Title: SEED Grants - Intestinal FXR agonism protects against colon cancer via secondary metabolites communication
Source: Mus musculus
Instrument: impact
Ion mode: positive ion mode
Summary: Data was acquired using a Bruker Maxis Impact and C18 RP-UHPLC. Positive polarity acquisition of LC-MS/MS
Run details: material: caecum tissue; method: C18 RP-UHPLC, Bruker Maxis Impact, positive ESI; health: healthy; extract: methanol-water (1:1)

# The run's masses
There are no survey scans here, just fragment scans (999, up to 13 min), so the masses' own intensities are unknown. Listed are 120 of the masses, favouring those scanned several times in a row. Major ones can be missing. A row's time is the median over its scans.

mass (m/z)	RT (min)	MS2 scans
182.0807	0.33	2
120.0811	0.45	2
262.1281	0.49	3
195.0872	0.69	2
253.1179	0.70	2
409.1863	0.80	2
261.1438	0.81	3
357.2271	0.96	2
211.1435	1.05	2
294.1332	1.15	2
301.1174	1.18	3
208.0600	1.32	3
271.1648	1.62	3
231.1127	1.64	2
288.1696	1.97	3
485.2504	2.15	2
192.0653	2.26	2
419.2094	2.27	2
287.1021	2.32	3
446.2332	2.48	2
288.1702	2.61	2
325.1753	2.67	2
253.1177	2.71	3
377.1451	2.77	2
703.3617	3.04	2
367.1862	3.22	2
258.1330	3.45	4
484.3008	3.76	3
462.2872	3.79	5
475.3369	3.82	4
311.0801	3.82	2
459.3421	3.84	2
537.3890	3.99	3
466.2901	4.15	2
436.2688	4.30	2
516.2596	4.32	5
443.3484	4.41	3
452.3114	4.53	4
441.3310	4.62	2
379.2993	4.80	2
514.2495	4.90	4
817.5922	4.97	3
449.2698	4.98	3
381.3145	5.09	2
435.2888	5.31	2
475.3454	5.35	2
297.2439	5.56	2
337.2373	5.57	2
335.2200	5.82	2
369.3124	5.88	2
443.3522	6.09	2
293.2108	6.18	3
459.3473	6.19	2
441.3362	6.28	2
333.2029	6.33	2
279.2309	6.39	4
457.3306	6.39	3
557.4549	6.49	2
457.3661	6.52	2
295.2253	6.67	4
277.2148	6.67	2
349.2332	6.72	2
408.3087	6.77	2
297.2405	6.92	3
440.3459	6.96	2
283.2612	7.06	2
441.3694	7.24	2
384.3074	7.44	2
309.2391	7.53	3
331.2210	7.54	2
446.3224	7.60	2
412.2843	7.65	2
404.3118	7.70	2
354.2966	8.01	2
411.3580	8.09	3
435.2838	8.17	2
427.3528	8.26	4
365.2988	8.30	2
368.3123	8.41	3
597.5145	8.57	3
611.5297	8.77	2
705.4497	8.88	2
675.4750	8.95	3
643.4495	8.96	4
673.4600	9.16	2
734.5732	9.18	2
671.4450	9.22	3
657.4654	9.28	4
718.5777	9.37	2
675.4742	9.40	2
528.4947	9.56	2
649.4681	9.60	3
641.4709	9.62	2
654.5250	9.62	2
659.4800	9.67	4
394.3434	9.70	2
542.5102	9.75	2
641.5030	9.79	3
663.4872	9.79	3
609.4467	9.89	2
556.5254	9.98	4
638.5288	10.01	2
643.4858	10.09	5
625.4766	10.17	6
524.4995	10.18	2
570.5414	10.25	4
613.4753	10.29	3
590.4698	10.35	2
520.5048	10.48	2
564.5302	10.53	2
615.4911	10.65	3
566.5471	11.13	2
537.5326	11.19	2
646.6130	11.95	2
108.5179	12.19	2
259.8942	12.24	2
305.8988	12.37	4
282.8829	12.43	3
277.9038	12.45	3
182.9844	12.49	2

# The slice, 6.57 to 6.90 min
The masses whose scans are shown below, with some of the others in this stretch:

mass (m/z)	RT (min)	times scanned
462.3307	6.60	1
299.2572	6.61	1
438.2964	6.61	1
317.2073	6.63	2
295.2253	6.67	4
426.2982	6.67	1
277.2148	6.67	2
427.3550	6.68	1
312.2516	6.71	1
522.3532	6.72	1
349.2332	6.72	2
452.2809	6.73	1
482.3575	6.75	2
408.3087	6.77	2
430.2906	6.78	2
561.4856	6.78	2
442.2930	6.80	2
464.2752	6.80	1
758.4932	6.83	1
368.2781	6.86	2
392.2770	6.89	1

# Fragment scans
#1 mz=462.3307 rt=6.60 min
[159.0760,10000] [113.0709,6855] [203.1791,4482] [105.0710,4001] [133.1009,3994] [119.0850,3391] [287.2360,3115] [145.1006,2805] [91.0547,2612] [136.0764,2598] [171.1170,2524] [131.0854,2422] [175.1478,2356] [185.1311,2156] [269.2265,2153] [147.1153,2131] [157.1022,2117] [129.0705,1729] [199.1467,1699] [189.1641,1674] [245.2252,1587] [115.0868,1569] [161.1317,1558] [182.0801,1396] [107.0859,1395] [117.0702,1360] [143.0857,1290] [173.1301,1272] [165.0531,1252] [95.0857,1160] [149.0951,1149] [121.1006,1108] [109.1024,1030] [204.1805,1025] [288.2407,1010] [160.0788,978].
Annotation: Ion C26H44N3O4+, likely [M+H]+ of C26H43N3O4; structure open. Estimated probability 0.94. Likely class: Carboxylic acids and derivatives.
Peak formulas, by exact mass: 287.2360 = C20H31O+; 269.2265 = C20H29+; 245.2252 = C18H29+; 203.1791 = C15H23+; 199.1467 = C15H19+; 189.1641 = C14H21+; 185.1311 = C14H17+; 182.0801 = C9H12NO3+; 175.1478 = C13H19+; 173.1301 = C13H17+; 171.1170 = C13H15+; 165.0531 = C9H9O3+; 161.1317 = C12H17+; 159.0760 = C6H11N2O3+; 157.1022 = C12H13+; 149.0951 = C10H13O+; 147.1153 = C11H15+; 145.1006 = C11H13+; 143.0857 = C11H11+; 136.0764 = C8H10NO+; 133.1009 = C10H13+; 131.0854 = C10H11+; 129.0705 = C10H9+; 121.1006 = C9H13+; 119.0850 = C9H11+; 117.0702 = C9H9+; 115.0868 = C5H11N2O+; 113.0709 = C5H9N2O+; 109.1024 = C8H13+; 107.0859 = C8H11+; 105.0710 = C8H9+; 95.0857 = C7H11+; 91.0547 = C7H7+

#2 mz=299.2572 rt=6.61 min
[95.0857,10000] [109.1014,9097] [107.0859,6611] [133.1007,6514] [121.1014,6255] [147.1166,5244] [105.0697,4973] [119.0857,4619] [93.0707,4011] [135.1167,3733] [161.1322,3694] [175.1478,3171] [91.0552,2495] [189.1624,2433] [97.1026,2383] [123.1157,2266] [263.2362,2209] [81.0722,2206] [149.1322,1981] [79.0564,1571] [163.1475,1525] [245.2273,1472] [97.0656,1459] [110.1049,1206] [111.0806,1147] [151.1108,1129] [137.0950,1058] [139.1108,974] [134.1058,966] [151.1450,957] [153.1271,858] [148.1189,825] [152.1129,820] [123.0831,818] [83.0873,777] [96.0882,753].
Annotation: Tentatively the lipid FA 18:1;O (C18H34O3, [M+H]+). Estimated probability 0.51.
Peak formulas, by exact mass: 263.2362 = C18H31O+ (2 H2O lost); 245.2273 = C18H29+ (3 H2O lost); 163.1475 = C12H19+; 161.1322 = C12H17+; 153.1271 = C10H17O+; 151.1108 = C10H15O+; 149.1322 = C11H17+; 147.1166 = C11H15+; 139.1108 = C9H15O+; 137.0950 = C9H13O+; 135.1167 = C10H15+; 133.1007 = C10H13+; 123.1157 = C9H15+; 121.1014 = C9H13+; 119.0857 = C9H11+; 111.0806 = C7H11O+; 109.1014 = C8H13+; 107.0859 = C8H11+; 105.0697 = C8H9+; 97.1026 = C7H13+; 97.0656 = C6H9O+; 95.0857 = C7H11+; 93.0707 = C7H9+; 91.0552 = C7H7+

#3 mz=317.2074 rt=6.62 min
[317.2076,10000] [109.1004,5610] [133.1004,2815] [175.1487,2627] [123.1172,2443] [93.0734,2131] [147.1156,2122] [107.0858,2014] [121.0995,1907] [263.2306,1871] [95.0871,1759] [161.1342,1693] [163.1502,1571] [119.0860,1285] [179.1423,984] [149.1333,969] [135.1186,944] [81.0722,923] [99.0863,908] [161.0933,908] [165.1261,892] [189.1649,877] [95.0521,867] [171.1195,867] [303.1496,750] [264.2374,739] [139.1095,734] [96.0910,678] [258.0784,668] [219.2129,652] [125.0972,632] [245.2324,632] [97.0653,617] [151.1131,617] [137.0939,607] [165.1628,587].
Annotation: Tentatively the lipid FA 18:3;O (C18H30O3, [M+Na]+). Another ion of the same compound would help confirm this. Estimated probability 0.52.
Peak formulas, by exact mass: 317.2076 = precursor; 189.1649 = C14H21+; 179.1423 = C12H19O+; 175.1487 = C13H19+; 165.1628 = C12H21+; 161.0933 = C9H14NaO+; 151.1131 = C10H15O+; 149.1333 = C11H17+; 133.1004 = C10H13+; 125.0972 = C8H13O+; 123.1172 = C9H15+; 119.0860 = C9H11+; 109.1004 = C8H13+; 107.0858 = C8H11+; 97.0653 = C6H9O+

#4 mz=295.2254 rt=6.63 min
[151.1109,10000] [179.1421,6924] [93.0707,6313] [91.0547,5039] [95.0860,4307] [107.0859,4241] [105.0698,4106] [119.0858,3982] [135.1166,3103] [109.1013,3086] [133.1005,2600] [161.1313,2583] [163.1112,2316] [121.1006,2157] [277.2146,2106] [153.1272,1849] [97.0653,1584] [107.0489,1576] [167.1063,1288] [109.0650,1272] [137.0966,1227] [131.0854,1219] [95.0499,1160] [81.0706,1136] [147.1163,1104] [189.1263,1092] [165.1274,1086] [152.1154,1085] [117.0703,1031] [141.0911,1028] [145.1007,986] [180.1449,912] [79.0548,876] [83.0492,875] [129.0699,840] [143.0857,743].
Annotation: Elutes with scan 3, and the two masses fit one molecule, C18H30O3, as [M+Na]+ there and [M+H]+ here. That would make the ion C18H31O3+.
Peak formulas, by exact mass: 277.2146 = C18H29O2+ (H2O lost); 179.1421 = C12H19O+; 167.1063 = C10H15O2+; 165.1274 = C11H17O+; 163.1112 = C11H15O+; 161.1313 = C12H17+; 153.1272 = C10H17O+; 151.1109 = C10H15O+; 147.1163 = C11H15+; 145.1007 = C11H13+; 143.0857 = C11H11+; 141.0911 = C8H13O2+; 137.0966 = C9H13O+; 135.1166 = C10H15+; 133.1005 = C10H13+; 131.0854 = C10H11+; 129.0699 = C10H9+; 121.1006 = C9H13+; 119.0858 = C9H11+; 117.0703 = C9H9+; 109.1013 = C8H13+; 109.0650 = C7H9O+; 107.0859 = C8H11+; 107.0489 = C7H7O+; 105.0698 = C8H9+; 97.0653 = C6H9O+; 95.0860 = C7H11+; 95.0499 = C6H7O+; 93.0707 = C7H9+; 91.0547 = C7H7+; 83.0492 = C5H7O+; 81.0706 = C6H9+; 79.0548 = C6H7+

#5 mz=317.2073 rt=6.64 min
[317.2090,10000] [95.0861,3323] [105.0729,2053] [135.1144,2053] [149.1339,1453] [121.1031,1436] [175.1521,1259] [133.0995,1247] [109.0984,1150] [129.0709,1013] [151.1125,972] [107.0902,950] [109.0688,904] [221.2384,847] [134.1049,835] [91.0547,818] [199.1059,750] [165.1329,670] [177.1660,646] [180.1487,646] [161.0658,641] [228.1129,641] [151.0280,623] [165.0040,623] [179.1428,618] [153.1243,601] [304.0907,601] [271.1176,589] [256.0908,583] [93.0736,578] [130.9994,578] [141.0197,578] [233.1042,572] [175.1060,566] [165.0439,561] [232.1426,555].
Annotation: The ion is C18H30NaO3+. Another ion of the same compound would help confirm this.

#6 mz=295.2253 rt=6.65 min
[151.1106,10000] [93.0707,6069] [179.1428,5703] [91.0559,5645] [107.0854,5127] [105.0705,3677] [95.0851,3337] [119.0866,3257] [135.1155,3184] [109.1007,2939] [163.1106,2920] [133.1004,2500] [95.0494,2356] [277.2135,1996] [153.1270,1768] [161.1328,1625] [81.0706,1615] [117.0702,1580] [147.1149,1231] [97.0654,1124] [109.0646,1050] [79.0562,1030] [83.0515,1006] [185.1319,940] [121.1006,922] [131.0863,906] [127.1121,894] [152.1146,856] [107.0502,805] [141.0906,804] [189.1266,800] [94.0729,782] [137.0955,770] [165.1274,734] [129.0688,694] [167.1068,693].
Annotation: Elutes with scan 3, and together they fit one molecule, C18H30O3, as [M+Na]+ there and [M+H]+ here. So this ion is probably C18H31O3+.
Peak formulas, by exact mass: 277.2135 = C18H29O2+ (H2O lost); 179.1428 = C12H19O+; 167.1068 = C10H15O2+; 165.1274 = C11H17O+; 163.1106 = C11H15O+; 161.1328 = C12H17+; 153.1270 = C10H17O+; 151.1106 = C10H15O+; 147.1149 = C11H15+; 141.0906 = C8H13O2+; 137.0955 = C9H13O+; 135.1155 = C10H15+; 133.1004 = C10H13+; 131.0863 = C10H11+; 129.0688 = C10H9+; 127.1121 = C8H15O+; 121.1006 = C9H13+; 119.0866 = C9H11+; 117.0702 = C9H9+; 109.1007 = C8H13+; 109.0646 = C7H9O+; 107.0854 = C8H11+; 107.0502 = C7H7O+; 105.0705 = C8H9+; 97.0654 = C6H9O+; 95.0851 = C7H11+; 95.0494 = C6H7O+; 93.0707 = C7H9+; 81.0706 = C6H9+

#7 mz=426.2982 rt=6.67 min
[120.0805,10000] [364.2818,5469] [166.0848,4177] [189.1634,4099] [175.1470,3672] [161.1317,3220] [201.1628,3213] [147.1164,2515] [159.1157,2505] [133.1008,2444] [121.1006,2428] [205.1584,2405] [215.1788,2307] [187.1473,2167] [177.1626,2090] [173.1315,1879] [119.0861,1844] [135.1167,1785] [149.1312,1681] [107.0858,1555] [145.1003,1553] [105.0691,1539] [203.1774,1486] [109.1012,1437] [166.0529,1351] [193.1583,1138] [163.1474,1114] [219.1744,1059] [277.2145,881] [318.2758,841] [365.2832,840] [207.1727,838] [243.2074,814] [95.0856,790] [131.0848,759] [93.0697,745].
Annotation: Probably FA 18:3 amide of phenylalanine, C27H39NO3, as [M+H]+. Estimated probability 0.80.
Peak formulas, by exact mass: 318.2758 = C21H36NO+; 277.2145 = C18H29O2+; 243.2074 = C18H27+; 219.1744 = C15H23O+; 215.1788 = C16H23+; 207.1727 = C14H23O+; 205.1584 = C14H21O+; 203.1774 = C15H23+; 201.1628 = C15H21+; 193.1583 = C13H21O+; 189.1634 = C14H21+; 187.1473 = C14H19+; 177.1626 = C13H21+; 175.1470 = C13H19+; 173.1315 = C13H17+; 166.0848 = C9H12NO2+; 163.1474 = C12H19+; 161.1317 = C12H17+; 159.1157 = C12H15+; 149.1312 = C11H17+; 147.1164 = C11H15+; 145.1003 = C11H13+; 135.1167 = C10H15+; 133.1008 = C10H13+; 131.0848 = C10H11+; 121.1006 = C9H13+; 120.0805 = C8H10N+; 119.0861 = C9H11+; 109.1012 = C8H13+; 107.0858 = C8H11+; 105.0691 = C8H9+; 95.0856 = C7H11+; 93.0697 = C7H9+

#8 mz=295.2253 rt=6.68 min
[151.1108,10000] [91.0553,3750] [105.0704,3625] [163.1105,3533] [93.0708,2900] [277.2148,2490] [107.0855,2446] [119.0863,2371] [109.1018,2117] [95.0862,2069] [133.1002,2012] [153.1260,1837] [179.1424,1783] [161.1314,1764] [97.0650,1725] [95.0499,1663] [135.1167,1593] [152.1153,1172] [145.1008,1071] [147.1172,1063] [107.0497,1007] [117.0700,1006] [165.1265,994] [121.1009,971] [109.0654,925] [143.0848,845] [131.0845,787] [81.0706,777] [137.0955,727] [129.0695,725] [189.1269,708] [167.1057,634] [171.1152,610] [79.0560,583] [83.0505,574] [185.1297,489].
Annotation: Appears at about the same time as scan 3, and together they fit one molecule, C18H30O3, as [M+Na]+ there and [M+H]+ here. The ion is then C18H31O3+.
Peak formulas, by exact mass: 277.2148 = C18H29O2+ (H2O lost); 179.1424 = C12H19O+; 167.1057 = C10H15O2+; 165.1265 = C11H17O+; 163.1105 = C11H15O+; 161.1314 = C12H17+; 153.1260 = C10H17O+; 151.1108 = C10H15O+; 147.1172 = C11H15+; 145.1008 = C11H13+; 143.0848 = C11H11+; 137.0955 = C9H13O+; 135.1167 = C10H15+; 133.1002 = C10H13+; 131.0845 = C10H11+; 129.0695 = C10H9+; 121.1009 = C9H13+; 119.0863 = C9H11+; 117.0700 = C9H9+; 109.1018 = C8H13+; 109.0654 = C7H9O+; 107.0855 = C8H11+; 107.0497 = C7H7O+; 105.0704 = C8H9+; 97.0650 = C6H9O+; 95.0862 = C7H11+; 95.0499 = C6H7O+; 93.0708 = C7H9+; 91.0553 = C7H7+; 83.0505 = C5H7O+; 81.0706 = C6H9+

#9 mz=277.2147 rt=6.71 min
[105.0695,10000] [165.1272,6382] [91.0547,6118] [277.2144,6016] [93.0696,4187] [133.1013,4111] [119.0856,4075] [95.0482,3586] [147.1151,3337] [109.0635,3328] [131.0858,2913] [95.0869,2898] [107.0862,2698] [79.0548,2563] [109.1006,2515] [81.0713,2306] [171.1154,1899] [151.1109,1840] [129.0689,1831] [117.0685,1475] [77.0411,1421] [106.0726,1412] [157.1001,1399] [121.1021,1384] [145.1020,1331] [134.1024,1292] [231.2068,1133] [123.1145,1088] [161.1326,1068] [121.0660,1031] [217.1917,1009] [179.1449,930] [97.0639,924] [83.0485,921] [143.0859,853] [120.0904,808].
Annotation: The ion is C18H29O2+. Estimated probability 1.00.
Peak formulas, by exact mass: 277.2144 = precursor; 217.1917 = C16H25+ (C2H4O2 lost); 165.1272 = C11H17O+; 161.1326 = C12H17+; 151.1109 = C10H15O+; 147.1151 = C11H15+; 145.1020 = C11H13+; 143.0859 = C11H11+; 133.1013 = C10H13+; 131.0858 = C10H11+; 129.0689 = C10H9+; 123.1145 = C9H15+; 121.1021 = C9H13+; 121.0660 = C8H9O+; 119.0856 = C9H11+; 117.0685 = C9H9+; 109.1006 = C8H13+; 109.0635 = C7H9O+; 107.0862 = C8H11+; 105.0695 = C8H9+; 97.0639 = C6H9O+; 95.0869 = C7H11+; 95.0482 = C6H7O+; 93.0696 = C7H9+; 91.0547 = C7H7+; 83.0485 = C5H7O+; 81.0713 = C6H9+; 79.0548 = C6H7+

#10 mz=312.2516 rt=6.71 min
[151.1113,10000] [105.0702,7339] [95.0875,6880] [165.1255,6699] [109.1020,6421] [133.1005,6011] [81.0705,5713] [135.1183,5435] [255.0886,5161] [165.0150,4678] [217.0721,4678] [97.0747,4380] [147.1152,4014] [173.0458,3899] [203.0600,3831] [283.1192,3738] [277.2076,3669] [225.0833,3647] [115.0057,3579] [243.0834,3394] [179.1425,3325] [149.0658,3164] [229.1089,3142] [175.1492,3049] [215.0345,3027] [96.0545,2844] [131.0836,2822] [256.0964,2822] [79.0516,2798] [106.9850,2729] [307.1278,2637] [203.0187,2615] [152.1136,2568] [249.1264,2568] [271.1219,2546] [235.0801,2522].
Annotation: Best ion formula, uncertain: C18H34NO3+. Some main peaks are unassigned, so the spectrum may be mixed.

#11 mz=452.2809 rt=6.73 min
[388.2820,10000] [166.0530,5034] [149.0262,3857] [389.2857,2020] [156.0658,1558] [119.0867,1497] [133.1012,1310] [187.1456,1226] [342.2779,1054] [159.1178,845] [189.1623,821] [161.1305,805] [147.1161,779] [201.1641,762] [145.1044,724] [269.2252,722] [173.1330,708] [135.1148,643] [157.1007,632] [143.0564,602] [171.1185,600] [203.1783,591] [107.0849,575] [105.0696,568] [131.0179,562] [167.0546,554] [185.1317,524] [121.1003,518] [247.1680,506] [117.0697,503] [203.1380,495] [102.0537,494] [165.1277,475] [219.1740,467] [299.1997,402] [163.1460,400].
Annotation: Ion C25H42NO4S+, likely [M+H]+ of C25H41NO4S; structure open. Estimated probability 0.95. Likely class: Carboxylic acids and derivatives.
Peak formulas, by exact mass: 269.2252 = C20H29+; 247.1680 = C16H23O2+; 219.1740 = C15H23O+; 203.1783 = C15H23+; 189.1623 = C14H21+; 187.1456 = C14H19+; 185.1317 = C14H17+; 173.1330 = C13H17+; 171.1185 = C10H19S+; 166.0530 = C5H12NO3S+; 165.1277 = C11H17O+; 163.1460 = C12H19+; 161.1305 = C12H17+; 157.1007 = C12H13+; 156.0658 = C7H10NO3+; 149.0262 = C5H9O3S+; 147.1161 = C11H15+; 145.1044 = C8H17S+; 135.1148 = C10H15+; 133.1012 = C10H13+; 121.1003 = C9H13+; 117.0697 = C9H9+; 107.0849 = C8H11+; 105.0696 = C8H9+; 102.0537 = C4H8NO2+

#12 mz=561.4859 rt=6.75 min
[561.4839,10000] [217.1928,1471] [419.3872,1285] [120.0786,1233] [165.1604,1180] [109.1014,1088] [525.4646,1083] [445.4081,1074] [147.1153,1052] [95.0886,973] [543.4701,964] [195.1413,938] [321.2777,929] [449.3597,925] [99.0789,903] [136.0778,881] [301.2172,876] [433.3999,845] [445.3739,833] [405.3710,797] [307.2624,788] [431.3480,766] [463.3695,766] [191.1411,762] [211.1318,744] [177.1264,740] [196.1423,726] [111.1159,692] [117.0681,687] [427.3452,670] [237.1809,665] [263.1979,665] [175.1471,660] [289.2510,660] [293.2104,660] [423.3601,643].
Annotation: Best ion formula, uncertain: C36H65O4+. Estimated probability 0.52.
Peak formulas, by exact mass: 561.4839 = precursor; 543.4701 = C36H63O3+ (H2O lost); 525.4646 = C36H61O2+ (2 H2O lost); 449.3597 = C28H49O4+; 433.3999 = C29H53O2+; 431.3480 = C28H47O3+; 419.3872 = C28H51O2+; 405.3710 = C27H49O2+; 321.2777 = C21H37O2+; 307.2624 = C20H35O2+; 301.2172 = C20H29O2+; 293.2104 = C18H29O3+; 289.2510 = C20H33O+; 263.1979 = C17H27O2+; 217.1928 = C16H25+; 211.1318 = C12H19O3+; 191.1411 = C13H19O+; 177.1264 = C12H17O+; 175.1471 = C13H19+; 147.1153 = C11H15+; 117.0681 = C9H9+; 111.1159 = C8H15+; 109.1014 = C8H13+; 99.0789 = C6H11O+

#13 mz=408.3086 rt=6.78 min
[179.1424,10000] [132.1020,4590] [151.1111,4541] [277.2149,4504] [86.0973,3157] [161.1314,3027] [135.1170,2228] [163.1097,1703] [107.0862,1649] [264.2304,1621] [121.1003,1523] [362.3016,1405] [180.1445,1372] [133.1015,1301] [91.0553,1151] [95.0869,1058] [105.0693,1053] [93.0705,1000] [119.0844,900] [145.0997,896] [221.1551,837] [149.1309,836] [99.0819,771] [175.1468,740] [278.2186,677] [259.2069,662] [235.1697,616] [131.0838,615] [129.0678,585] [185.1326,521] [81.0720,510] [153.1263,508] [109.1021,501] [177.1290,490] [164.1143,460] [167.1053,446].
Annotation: Ion C24H42NO4+, likely [M+H]+ of C24H41NO4; structure open. Estimated probability 0.96. Likely class: Carboxylic acids and derivatives.
Peak formulas, by exact mass: 362.3016 = C23H40NO2+ (CH2O2 lost); 277.2149 = C18H29O2+; 264.2304 = C17H30NO+; 259.2069 = C18H27O+; 235.1697 = C15H23O2+; 221.1551 = C14H21O2+; 185.1326 = C14H17+; 179.1424 = C12H19O+; 175.1468 = C13H19+; 167.1053 = C10H15O2+; 163.1097 = C11H15O+; 161.1314 = C12H17+; 153.1263 = C10H17O+; 151.1111 = C10H15O+; 149.1309 = C11H17+; 145.0997 = C11H13+; 135.1170 = C10H15+; 133.1015 = C10H13+; 132.1020 = C6H14NO2+; 131.0838 = C10H11+; 129.0678 = C10H9+; 121.1003 = C9H13+; 119.0844 = C9H11+; 109.1021 = C8H13+; 107.0862 = C8H11+; 105.0693 = C8H9+; 99.0819 = C6H11O+; 95.0869 = C7H11+; 93.0705 = C7H9+; 91.0553 = C7H7+; 86.0973 = C5H12N+

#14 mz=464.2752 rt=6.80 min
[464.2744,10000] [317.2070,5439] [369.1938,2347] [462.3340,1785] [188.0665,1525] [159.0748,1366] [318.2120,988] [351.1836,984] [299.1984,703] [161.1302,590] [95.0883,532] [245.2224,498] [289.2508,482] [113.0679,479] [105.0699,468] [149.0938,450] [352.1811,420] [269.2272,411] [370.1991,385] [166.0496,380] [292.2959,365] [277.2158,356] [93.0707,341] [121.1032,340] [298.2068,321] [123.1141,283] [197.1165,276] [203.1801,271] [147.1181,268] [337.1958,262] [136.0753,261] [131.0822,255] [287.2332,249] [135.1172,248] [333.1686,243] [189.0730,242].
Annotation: Ion C27H39NNaO4+, likely [M+Na]+ of C27H39NO4; structure open. Estimated probability 0.92. Likely class: Carboxylic acids and derivatives. Another ion of the same compound would help confirm this.
Peak formulas, by exact mass: 464.2744 = precursor; 337.1958 = C26H25+; 269.2272 = C20H29+; 203.1801 = C15H23+; 197.1165 = C11H17O3+; 188.0665 = C9H11NNaO2+; 166.0496 = C8H8NO3+; 147.1181 = C11H15+; 136.0753 = C8H10NO+; 135.1172 = C10H15+; 105.0699 = C8H9+; 93.0707 = C7H9+

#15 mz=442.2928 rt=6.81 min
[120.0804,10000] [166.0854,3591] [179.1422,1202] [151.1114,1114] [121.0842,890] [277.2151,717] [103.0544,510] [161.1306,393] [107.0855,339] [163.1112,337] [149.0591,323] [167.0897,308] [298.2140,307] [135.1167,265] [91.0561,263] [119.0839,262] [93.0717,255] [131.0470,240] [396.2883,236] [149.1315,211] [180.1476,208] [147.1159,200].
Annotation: Comes out with scan 14, and the two masses fit one molecule, C27H39NO4, as [M+Na]+ there and [M+H]+ here. So this ion is probably C27H40NO4+.
Peak formulas, by exact mass: 277.2151 = C18H29O2+; 179.1422 = C12H19O+; 166.0854 = C9H12NO2+; 163.1112 = C11H15O+; 161.1306 = C12H17+; 151.1114 = C10H15O+; 149.1315 = C11H17+; 149.0591 = C9H9O2+; 147.1159 = C11H15+; 135.1167 = C10H15+; 131.0470 = C9H7O+; 120.0804 = C8H10N+; 119.0839 = C9H11+; 107.0855 = C8H11+; 103.0544 = C8H7+

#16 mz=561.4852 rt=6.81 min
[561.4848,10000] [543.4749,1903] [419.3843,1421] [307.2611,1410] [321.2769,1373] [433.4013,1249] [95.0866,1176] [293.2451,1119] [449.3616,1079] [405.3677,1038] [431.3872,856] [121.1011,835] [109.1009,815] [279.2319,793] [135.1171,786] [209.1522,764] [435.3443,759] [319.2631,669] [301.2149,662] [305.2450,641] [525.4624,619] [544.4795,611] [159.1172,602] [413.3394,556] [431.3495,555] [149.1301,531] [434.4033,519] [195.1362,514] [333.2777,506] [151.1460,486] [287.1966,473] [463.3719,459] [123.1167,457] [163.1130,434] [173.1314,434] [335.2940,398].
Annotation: The ion is C36H65O4+. Estimated probability 1.00. Likely class: Fatty Acyls.
Peak formulas, by exact mass: 561.4848 = precursor; 543.4749 = C36H63O3+ (H2O lost); 525.4624 = C36H61O2+ (2 H2O lost); 463.3719 = C29H51O4+ (C7H14 lost); 449.3616 = C28H49O4+; 435.3443 = C27H47O4+; 433.4013 = C29H53O2+; 431.3872 = C29H51O2+; 431.3495 = C28H47O3+; 419.3843 = C28H51O2+; 405.3677 = C27H49O2+; 335.2940 = C22H39O2+; 333.2777 = C22H37O2+; 321.2769 = C21H37O2+; 319.2631 = C21H35O2+; 307.2611 = C20H35O2+; 305.2450 = C20H33O2+; 301.2149 = C20H29O2+; 293.2451 = C19H33O2+; 287.1966 = C19H27O2+; 279.2319 = C18H31O2+; 209.1522 = C13H21O2+; 195.1362 = C12H19O2+; 173.1314 = C13H17+; 163.1130 = C11H15O+; 159.1172 = C12H15+; 151.1460 = C11H19+; 149.1301 = C11H17+; 135.1171 = C10H15+; 123.1167 = C9H15+; 121.1011 = C9H13+; 109.1009 = C8H13+; 95.0866 = C7H11+

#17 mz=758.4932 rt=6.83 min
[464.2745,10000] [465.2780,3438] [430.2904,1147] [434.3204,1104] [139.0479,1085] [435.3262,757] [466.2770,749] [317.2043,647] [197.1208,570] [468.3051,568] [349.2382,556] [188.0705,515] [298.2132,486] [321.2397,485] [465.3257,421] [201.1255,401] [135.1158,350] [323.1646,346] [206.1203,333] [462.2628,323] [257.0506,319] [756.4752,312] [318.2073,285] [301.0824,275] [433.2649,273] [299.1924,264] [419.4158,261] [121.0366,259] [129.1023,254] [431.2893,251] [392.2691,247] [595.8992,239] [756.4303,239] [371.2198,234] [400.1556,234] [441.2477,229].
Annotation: Candidate ion formulas, none certain: C40H73NO10P+ 0.19.

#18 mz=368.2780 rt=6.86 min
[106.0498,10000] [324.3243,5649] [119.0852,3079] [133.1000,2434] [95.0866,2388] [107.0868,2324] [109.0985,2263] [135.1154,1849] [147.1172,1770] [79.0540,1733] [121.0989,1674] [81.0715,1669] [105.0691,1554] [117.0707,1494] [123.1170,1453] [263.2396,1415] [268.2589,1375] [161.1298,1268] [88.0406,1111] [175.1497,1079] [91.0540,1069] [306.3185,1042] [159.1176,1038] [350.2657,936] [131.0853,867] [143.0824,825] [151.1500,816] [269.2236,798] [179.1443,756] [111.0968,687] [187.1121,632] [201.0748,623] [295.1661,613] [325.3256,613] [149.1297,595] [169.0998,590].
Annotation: The ion is C21H38NO4+. Estimated probability 0.99.
Peak formulas, by exact mass: 350.2657 = C21H36NO3+ (H2O lost); 269.2236 = C20H29+; 187.1121 = C13H15O+; 179.1443 = C12H19O+; 169.0998 = C13H13+; 159.1176 = C12H15+; 147.1172 = C11H15+; 135.1154 = C10H15+; 133.1000 = C10H13+; 131.0853 = C10H11+; 123.1170 = C9H15+; 121.0989 = C9H13+; 119.0852 = C9H11+; 117.0707 = C9H9+; 107.0868 = C8H11+; 106.0498 = C3H8NO3+; 105.0691 = C8H9+; 95.0866 = C7H11+; 91.0540 = C7H7+; 88.0406 = C3H6NO2+; 79.0540 = C6H7+

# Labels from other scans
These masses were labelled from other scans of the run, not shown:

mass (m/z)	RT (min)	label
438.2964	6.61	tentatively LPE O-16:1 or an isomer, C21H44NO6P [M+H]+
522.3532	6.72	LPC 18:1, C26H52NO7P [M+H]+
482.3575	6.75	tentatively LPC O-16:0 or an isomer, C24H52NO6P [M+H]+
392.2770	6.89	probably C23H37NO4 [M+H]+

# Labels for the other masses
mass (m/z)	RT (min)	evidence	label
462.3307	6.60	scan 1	probably C26H43N3O4 [M+H]+
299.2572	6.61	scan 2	tentatively FA 18:1;O, C18H34O3 [M+H]+
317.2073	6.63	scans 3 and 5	tentatively FA 18:3;O, C18H30O3 [M+Na]+
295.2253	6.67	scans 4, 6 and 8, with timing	probably [M+H]+ of the molecule that gives 317.2073 (tentatively FA 18:3;O)
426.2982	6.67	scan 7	likely FA 18:3 amide of phenylalanine, C27H39NO3 [M+H]+
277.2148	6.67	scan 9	C18H29O2+
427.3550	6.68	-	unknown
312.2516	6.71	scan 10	tentatively C18H34NO3+ (the spectrum may be mixed)
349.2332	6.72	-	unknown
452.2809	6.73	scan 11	probably C25H41NO4S [M+H]+
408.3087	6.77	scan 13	probably C24H41NO4 [M+H]+
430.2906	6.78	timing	probably [M+Na]+ of the molecule that gives 408.3087 (C24H41NO4)
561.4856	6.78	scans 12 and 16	tentatively C36H65O4+
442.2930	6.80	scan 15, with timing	probably [M+H]+ of the molecule that gives 464.2752 (C27H39NO4)
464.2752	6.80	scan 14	probably C27H39NO4 [M+Na]+
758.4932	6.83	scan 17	unknown
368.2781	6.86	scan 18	C21H38NO4+

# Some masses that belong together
- At 6.63 min, 2 masses probably come from one molecule, tentatively FA 18:3;O (C18H30O3): 317.2073 [M+Na]+ and 295.2253 [M+H]+.
- At 6.77 min, 2 masses probably come from one molecule, C24H41NO4: 408.3087 [M+H]+ and 430.2906 [M+Na]+.
- At 6.80 min, 2 masses probably come from one molecule, C27H39NO4: 464.2752 [M+Na]+ and 442.2930 [M+H]+.